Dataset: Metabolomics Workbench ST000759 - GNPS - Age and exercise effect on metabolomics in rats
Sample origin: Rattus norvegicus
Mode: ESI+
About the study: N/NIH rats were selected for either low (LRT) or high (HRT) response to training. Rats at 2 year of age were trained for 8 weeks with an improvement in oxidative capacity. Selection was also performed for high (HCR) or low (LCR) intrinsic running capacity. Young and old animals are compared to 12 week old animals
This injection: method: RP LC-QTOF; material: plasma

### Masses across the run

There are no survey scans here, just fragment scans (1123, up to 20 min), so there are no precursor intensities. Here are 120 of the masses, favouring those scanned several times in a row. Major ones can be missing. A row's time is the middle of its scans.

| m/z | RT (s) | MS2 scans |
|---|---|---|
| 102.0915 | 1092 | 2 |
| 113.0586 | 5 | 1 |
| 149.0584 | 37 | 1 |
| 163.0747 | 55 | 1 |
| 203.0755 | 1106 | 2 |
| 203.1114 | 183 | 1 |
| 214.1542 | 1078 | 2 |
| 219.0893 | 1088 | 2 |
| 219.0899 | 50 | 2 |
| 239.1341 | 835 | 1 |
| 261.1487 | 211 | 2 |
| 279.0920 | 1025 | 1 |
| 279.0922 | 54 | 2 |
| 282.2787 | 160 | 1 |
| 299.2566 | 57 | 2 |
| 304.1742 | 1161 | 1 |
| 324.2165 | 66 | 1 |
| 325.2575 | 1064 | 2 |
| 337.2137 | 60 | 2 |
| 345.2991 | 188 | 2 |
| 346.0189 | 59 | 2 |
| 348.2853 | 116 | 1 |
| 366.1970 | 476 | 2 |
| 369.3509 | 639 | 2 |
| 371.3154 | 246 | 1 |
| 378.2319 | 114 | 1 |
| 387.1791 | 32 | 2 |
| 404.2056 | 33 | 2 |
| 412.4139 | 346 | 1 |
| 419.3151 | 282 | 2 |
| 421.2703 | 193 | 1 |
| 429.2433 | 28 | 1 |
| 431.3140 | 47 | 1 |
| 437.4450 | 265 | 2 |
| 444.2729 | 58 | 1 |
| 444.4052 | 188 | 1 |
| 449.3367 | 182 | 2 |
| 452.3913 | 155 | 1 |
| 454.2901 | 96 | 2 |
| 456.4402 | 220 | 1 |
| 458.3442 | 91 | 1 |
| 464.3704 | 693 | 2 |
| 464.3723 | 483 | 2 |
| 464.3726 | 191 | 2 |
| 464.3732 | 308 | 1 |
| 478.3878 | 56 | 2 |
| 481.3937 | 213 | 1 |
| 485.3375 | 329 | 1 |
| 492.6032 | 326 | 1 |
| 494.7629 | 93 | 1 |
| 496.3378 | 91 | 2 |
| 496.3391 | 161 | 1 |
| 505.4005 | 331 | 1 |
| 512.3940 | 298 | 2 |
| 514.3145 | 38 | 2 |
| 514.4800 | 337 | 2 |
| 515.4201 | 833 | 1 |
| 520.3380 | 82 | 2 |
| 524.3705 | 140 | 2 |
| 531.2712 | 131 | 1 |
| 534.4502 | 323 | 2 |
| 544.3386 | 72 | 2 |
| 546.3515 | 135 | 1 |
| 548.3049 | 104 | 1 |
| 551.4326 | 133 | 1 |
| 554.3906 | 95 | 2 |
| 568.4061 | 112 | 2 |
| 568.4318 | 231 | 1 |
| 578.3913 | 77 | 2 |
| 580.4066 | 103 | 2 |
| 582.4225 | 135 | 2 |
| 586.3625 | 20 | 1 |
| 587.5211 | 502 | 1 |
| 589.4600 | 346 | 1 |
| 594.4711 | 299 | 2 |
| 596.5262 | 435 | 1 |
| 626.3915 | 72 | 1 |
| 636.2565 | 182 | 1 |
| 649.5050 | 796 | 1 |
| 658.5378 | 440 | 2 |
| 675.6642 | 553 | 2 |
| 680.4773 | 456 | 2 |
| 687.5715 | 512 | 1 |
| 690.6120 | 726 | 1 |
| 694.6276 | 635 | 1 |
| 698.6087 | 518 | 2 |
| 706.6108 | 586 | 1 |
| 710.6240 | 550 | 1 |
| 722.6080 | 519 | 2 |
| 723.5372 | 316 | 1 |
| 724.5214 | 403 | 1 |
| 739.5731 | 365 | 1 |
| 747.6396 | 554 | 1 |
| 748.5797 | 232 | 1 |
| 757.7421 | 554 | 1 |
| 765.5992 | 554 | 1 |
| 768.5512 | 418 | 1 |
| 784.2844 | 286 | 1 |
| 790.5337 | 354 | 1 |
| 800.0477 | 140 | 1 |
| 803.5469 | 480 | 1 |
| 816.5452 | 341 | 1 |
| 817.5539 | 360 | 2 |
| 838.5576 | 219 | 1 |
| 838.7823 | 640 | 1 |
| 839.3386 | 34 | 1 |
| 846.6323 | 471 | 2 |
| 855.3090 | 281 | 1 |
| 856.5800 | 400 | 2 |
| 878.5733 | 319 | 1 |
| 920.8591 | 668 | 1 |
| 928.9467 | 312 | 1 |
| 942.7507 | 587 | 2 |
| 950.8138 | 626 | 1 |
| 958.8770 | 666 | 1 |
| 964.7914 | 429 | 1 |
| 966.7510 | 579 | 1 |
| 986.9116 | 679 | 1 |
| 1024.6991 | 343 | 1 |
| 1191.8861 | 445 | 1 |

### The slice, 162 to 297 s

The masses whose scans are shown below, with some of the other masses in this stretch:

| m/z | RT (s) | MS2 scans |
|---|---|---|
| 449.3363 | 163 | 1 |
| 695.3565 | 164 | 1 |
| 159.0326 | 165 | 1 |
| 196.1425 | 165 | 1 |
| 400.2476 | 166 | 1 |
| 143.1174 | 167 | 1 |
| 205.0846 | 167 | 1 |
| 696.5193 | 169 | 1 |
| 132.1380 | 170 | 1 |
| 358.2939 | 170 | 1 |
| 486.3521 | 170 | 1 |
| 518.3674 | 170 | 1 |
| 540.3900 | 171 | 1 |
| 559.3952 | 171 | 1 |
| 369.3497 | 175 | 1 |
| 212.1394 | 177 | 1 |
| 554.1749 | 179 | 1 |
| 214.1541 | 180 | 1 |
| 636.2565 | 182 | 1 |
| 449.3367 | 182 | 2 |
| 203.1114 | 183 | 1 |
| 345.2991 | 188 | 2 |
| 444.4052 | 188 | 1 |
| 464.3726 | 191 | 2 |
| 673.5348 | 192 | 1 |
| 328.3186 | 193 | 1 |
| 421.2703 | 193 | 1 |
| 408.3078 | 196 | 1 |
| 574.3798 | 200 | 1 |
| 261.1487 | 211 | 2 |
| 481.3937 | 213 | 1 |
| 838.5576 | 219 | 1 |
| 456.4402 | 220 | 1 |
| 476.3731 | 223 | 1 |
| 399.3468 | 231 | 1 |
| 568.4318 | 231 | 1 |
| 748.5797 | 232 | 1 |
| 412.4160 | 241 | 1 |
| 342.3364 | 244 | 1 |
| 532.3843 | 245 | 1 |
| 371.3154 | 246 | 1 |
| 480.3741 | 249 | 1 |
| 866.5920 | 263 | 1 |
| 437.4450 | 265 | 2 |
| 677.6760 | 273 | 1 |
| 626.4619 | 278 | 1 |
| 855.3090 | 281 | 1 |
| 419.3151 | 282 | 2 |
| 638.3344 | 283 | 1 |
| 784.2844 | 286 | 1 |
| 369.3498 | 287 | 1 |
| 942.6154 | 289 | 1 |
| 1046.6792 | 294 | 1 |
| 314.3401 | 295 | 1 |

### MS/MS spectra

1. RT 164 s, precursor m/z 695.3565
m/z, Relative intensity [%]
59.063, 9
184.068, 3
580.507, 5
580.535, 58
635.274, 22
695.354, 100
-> Ion formula probably C35H57N2O8P2+. Another ion of the same compound would help confirm this.

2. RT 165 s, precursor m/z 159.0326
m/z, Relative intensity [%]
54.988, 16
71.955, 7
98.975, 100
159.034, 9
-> Likely inorganic or metal-containing ion. (p = 0.80)

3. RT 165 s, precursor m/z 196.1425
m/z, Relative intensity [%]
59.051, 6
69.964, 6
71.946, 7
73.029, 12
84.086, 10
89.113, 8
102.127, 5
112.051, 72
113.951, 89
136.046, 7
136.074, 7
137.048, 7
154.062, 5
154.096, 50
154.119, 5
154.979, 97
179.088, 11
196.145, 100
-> Losses from the precursor: C3H6 to 154.096. Fragments with one fitting formula: 102.127 C6H16N+. Formula: undetermined. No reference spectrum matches.

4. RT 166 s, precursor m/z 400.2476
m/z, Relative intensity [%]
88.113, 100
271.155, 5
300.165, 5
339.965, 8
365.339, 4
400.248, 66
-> Fragments with one fitting formula: 88.113 C5H14N+. Formula candidates: C24H34NO4+ 0.16. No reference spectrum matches.

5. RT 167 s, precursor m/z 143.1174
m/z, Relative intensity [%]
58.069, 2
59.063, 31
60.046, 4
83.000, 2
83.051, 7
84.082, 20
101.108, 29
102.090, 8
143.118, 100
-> Ion formula probably C7H15N2O+. Another ion of the same compound would help confirm this.

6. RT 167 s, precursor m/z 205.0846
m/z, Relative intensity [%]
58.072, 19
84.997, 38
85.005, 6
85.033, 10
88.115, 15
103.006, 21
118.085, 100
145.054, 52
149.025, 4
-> Ion formula probably C12H13O3+. The call may need more than this one scan. Much of the strong signal is not assigned to this ion.

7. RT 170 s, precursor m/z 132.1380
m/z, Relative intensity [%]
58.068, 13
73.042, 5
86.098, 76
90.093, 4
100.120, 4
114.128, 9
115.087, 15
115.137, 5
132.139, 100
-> Losses from the precursor: H2O to 114.128, C2H6O to 86.098. Fragments with one fitting formula: 114.128 C7H16N+. Formula: undetermined. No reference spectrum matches.

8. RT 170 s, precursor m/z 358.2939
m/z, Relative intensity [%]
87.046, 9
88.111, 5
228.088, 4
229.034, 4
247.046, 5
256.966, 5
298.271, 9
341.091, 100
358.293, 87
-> Ion formula probably C20H40NO4+. The call may need more than this one scan. Much of the strong signal is not assigned to this ion.

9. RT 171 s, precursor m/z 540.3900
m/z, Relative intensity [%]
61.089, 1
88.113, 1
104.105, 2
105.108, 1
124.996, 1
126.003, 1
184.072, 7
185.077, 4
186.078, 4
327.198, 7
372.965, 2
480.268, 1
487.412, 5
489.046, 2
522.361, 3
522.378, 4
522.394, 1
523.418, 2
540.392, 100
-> Ion formula probably C27H57NO7P+. What was isolated is the M+2 isotope of that ion.

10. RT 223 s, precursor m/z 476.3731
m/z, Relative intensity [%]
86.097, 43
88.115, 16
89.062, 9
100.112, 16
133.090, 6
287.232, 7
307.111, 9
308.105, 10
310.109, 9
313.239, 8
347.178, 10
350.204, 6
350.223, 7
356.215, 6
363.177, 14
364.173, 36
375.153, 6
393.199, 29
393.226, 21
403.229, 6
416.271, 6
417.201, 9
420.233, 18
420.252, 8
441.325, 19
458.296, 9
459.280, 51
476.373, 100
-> Fragments with one fitting formula: 100.112 C6H14N+, 86.097 C5H12N+. Formula: undetermined. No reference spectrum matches.

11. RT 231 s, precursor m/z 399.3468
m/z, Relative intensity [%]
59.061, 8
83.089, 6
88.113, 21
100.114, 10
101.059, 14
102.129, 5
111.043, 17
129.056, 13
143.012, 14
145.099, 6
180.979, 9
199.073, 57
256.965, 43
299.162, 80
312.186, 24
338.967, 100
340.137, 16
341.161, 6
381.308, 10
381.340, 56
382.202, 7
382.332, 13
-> Fragments with one fitting formula: 88.113 C5H14N+, 59.061 C2H7N2+. Formula: undetermined. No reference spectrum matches.

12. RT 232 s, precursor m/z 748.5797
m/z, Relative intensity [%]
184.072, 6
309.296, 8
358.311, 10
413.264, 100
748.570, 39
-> Likely the lipid PC 33:0 (C41H82NO8P, [M+H]+). A better scan would help confirm this. (p = 0.70).
Assigned peaks: 358.311 C24H40NO+; 413.264 C19H42O7P+

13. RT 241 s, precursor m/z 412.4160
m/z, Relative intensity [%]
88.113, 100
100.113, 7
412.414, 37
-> Ion formula probably C26H54NO2+.

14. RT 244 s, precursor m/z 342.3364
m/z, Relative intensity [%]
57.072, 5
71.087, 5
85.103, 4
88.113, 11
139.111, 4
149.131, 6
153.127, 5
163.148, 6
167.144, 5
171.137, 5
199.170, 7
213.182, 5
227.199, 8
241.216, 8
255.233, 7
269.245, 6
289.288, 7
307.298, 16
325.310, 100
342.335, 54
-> The ion is C21H44NO2+. A better scan would help confirm this. (p = 0.97).
Assigned peaks: 139.111 C9H15O+; 149.131 C11H17+; 153.127 C10H17O+; 163.148 C12H19+; 167.144 C11H19O+; 171.137 C10H19O2+ (C11H25N lost); 199.170 C12H23O2+ (C9H21N lost); 227.199 C14H27O2+ (C7H17N lost); 241.216 C15H29O2+ (C6H15N lost); 255.233 C16H31O2+ (C5H13N lost); 289.288 C21H37+ (2 H2O + NH3 lost); 307.298 C21H39O+ (H2O + NH3 lost); 325.310 C21H41O2+ (NH3 lost); 342.335 C21H44NO2+ (precursor)
Ranked candidates for C21H40O2 [M+NH4]+: 0.09 10-[(1R,2S)-2-octylcyclopropyl]decanoic acid, CCCCCCCCC1CC1CCCCCCCCCC(=O)O; 0.91 not listed

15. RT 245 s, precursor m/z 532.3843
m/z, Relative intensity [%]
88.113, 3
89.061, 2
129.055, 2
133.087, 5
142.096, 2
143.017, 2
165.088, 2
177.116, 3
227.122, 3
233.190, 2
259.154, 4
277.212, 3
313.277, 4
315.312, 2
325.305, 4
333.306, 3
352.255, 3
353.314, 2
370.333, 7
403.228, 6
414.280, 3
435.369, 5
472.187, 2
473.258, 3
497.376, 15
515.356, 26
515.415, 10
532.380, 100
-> Losses from the precursor: C6H10O5 to 370.333. Fragments with one fitting formula: 133.087 C6H13O3+, 129.055 C6H9O3+, 88.113 C5H14N+. Formula: undetermined. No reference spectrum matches.

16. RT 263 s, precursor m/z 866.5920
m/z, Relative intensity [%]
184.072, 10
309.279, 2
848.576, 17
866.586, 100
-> Likely the lipid PC 40:6;O2 (C48H84NO10P, [M+H]+). (p = 0.81).
Assigned peaks: 184.072 C5H15NO4P+; 309.279 C20H37O2+; 848.576 C48H83NO9P+ (H2O lost); 866.586 C48H85NO10P+ (precursor)

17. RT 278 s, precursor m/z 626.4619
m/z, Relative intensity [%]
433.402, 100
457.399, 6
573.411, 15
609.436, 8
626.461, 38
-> C35H64NO8+; most likely C35H60O8 as [M+NH4]+. No structure assigned. (p = 0.82).
Assigned peaks: 433.402 C29H53O2+ (C6H11NO6 lost); 573.411 C35H57O6+ (2 H2O + NH3 lost); 609.436 C35H61O8+ (NH3 lost); 626.461 C35H64NO8+ (precursor)
Ranked candidates for C35H60O8 [M+NH4]+: 0.14 CCCCCCCCCCCCCCCCCCCCCCCc1cc(O)cc(OC2OC(C(=O)O)C(O)C(O)C2O)c1 (in silico); 0.03 CCCCCCCCCCCCCCCCCCCCCc1cc(OC)c(C)c(OC2OC(C(=O)O)C(O)C(O)C2O)c1 (in silico); 0.83 not listed

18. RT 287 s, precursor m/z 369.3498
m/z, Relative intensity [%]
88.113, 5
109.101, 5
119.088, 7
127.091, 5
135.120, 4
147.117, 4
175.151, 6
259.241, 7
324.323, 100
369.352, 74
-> Ion formula probably C27H45+. The call may need more than this one scan.

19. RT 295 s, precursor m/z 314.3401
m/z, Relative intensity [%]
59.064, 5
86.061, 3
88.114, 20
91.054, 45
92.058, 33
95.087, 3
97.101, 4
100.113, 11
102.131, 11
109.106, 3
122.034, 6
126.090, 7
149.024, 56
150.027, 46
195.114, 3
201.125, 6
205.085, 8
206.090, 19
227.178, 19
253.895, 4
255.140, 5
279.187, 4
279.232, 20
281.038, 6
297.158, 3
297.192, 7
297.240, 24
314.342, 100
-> Fragments with one fitting formula: 97.101 C7H13+, 91.054 C7H7+. Formula: undetermined. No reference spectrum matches.

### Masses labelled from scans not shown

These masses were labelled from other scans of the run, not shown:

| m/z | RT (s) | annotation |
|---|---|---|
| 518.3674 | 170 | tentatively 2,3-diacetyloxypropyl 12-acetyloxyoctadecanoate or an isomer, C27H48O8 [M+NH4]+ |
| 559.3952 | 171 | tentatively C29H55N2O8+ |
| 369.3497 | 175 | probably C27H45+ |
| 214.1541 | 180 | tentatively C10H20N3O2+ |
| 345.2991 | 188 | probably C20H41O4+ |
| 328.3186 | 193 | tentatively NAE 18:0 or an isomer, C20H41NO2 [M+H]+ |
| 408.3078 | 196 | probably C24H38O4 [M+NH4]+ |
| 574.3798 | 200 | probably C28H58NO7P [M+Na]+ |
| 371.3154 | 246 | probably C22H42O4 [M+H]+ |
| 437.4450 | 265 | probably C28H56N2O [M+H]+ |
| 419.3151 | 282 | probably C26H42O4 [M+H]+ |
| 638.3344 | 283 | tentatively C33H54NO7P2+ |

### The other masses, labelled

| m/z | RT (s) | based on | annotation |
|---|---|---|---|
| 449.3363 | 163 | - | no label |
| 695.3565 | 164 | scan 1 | tentatively C35H57N2O8P2+ |
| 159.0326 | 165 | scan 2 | probably an inorganic or metal-containing ion |
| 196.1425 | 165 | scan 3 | no label |
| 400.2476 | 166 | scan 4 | no label |
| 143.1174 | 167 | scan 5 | tentatively C7H15N2O+ |
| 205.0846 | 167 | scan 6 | tentatively C12H13O3+ (the spectrum may be mixed) |
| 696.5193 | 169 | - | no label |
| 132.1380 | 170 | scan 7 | no label |
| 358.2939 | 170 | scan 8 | tentatively C20H40NO4+ (the spectrum may be mixed) |
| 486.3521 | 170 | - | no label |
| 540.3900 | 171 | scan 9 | perhaps an isotope peak of C27H57NO7P+ |
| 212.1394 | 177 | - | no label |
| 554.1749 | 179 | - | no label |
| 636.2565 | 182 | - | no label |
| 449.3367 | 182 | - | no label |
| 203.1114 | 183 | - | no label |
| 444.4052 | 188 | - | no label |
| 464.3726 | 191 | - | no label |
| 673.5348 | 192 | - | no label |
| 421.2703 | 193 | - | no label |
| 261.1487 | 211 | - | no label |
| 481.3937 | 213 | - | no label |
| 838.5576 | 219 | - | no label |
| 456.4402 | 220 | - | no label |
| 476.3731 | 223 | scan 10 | no label |
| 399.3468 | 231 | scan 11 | no label |
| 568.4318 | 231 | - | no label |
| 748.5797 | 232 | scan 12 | likely PC 33:0, C41H82NO8P [M+H]+ |
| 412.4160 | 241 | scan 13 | tentatively C26H54NO2+ |
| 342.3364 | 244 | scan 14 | probably C21H44NO2+ |
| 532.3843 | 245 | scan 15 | no label |
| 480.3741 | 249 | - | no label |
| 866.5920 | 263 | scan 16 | likely PC 40:6;O2, C48H84NO10P [M+H]+ |
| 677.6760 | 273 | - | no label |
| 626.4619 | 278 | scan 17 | probably C35H60O8 [M+NH4]+ |
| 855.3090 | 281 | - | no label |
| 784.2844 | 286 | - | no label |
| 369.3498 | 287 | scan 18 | tentatively C27H45+ |
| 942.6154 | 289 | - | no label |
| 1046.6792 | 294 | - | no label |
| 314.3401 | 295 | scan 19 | no label |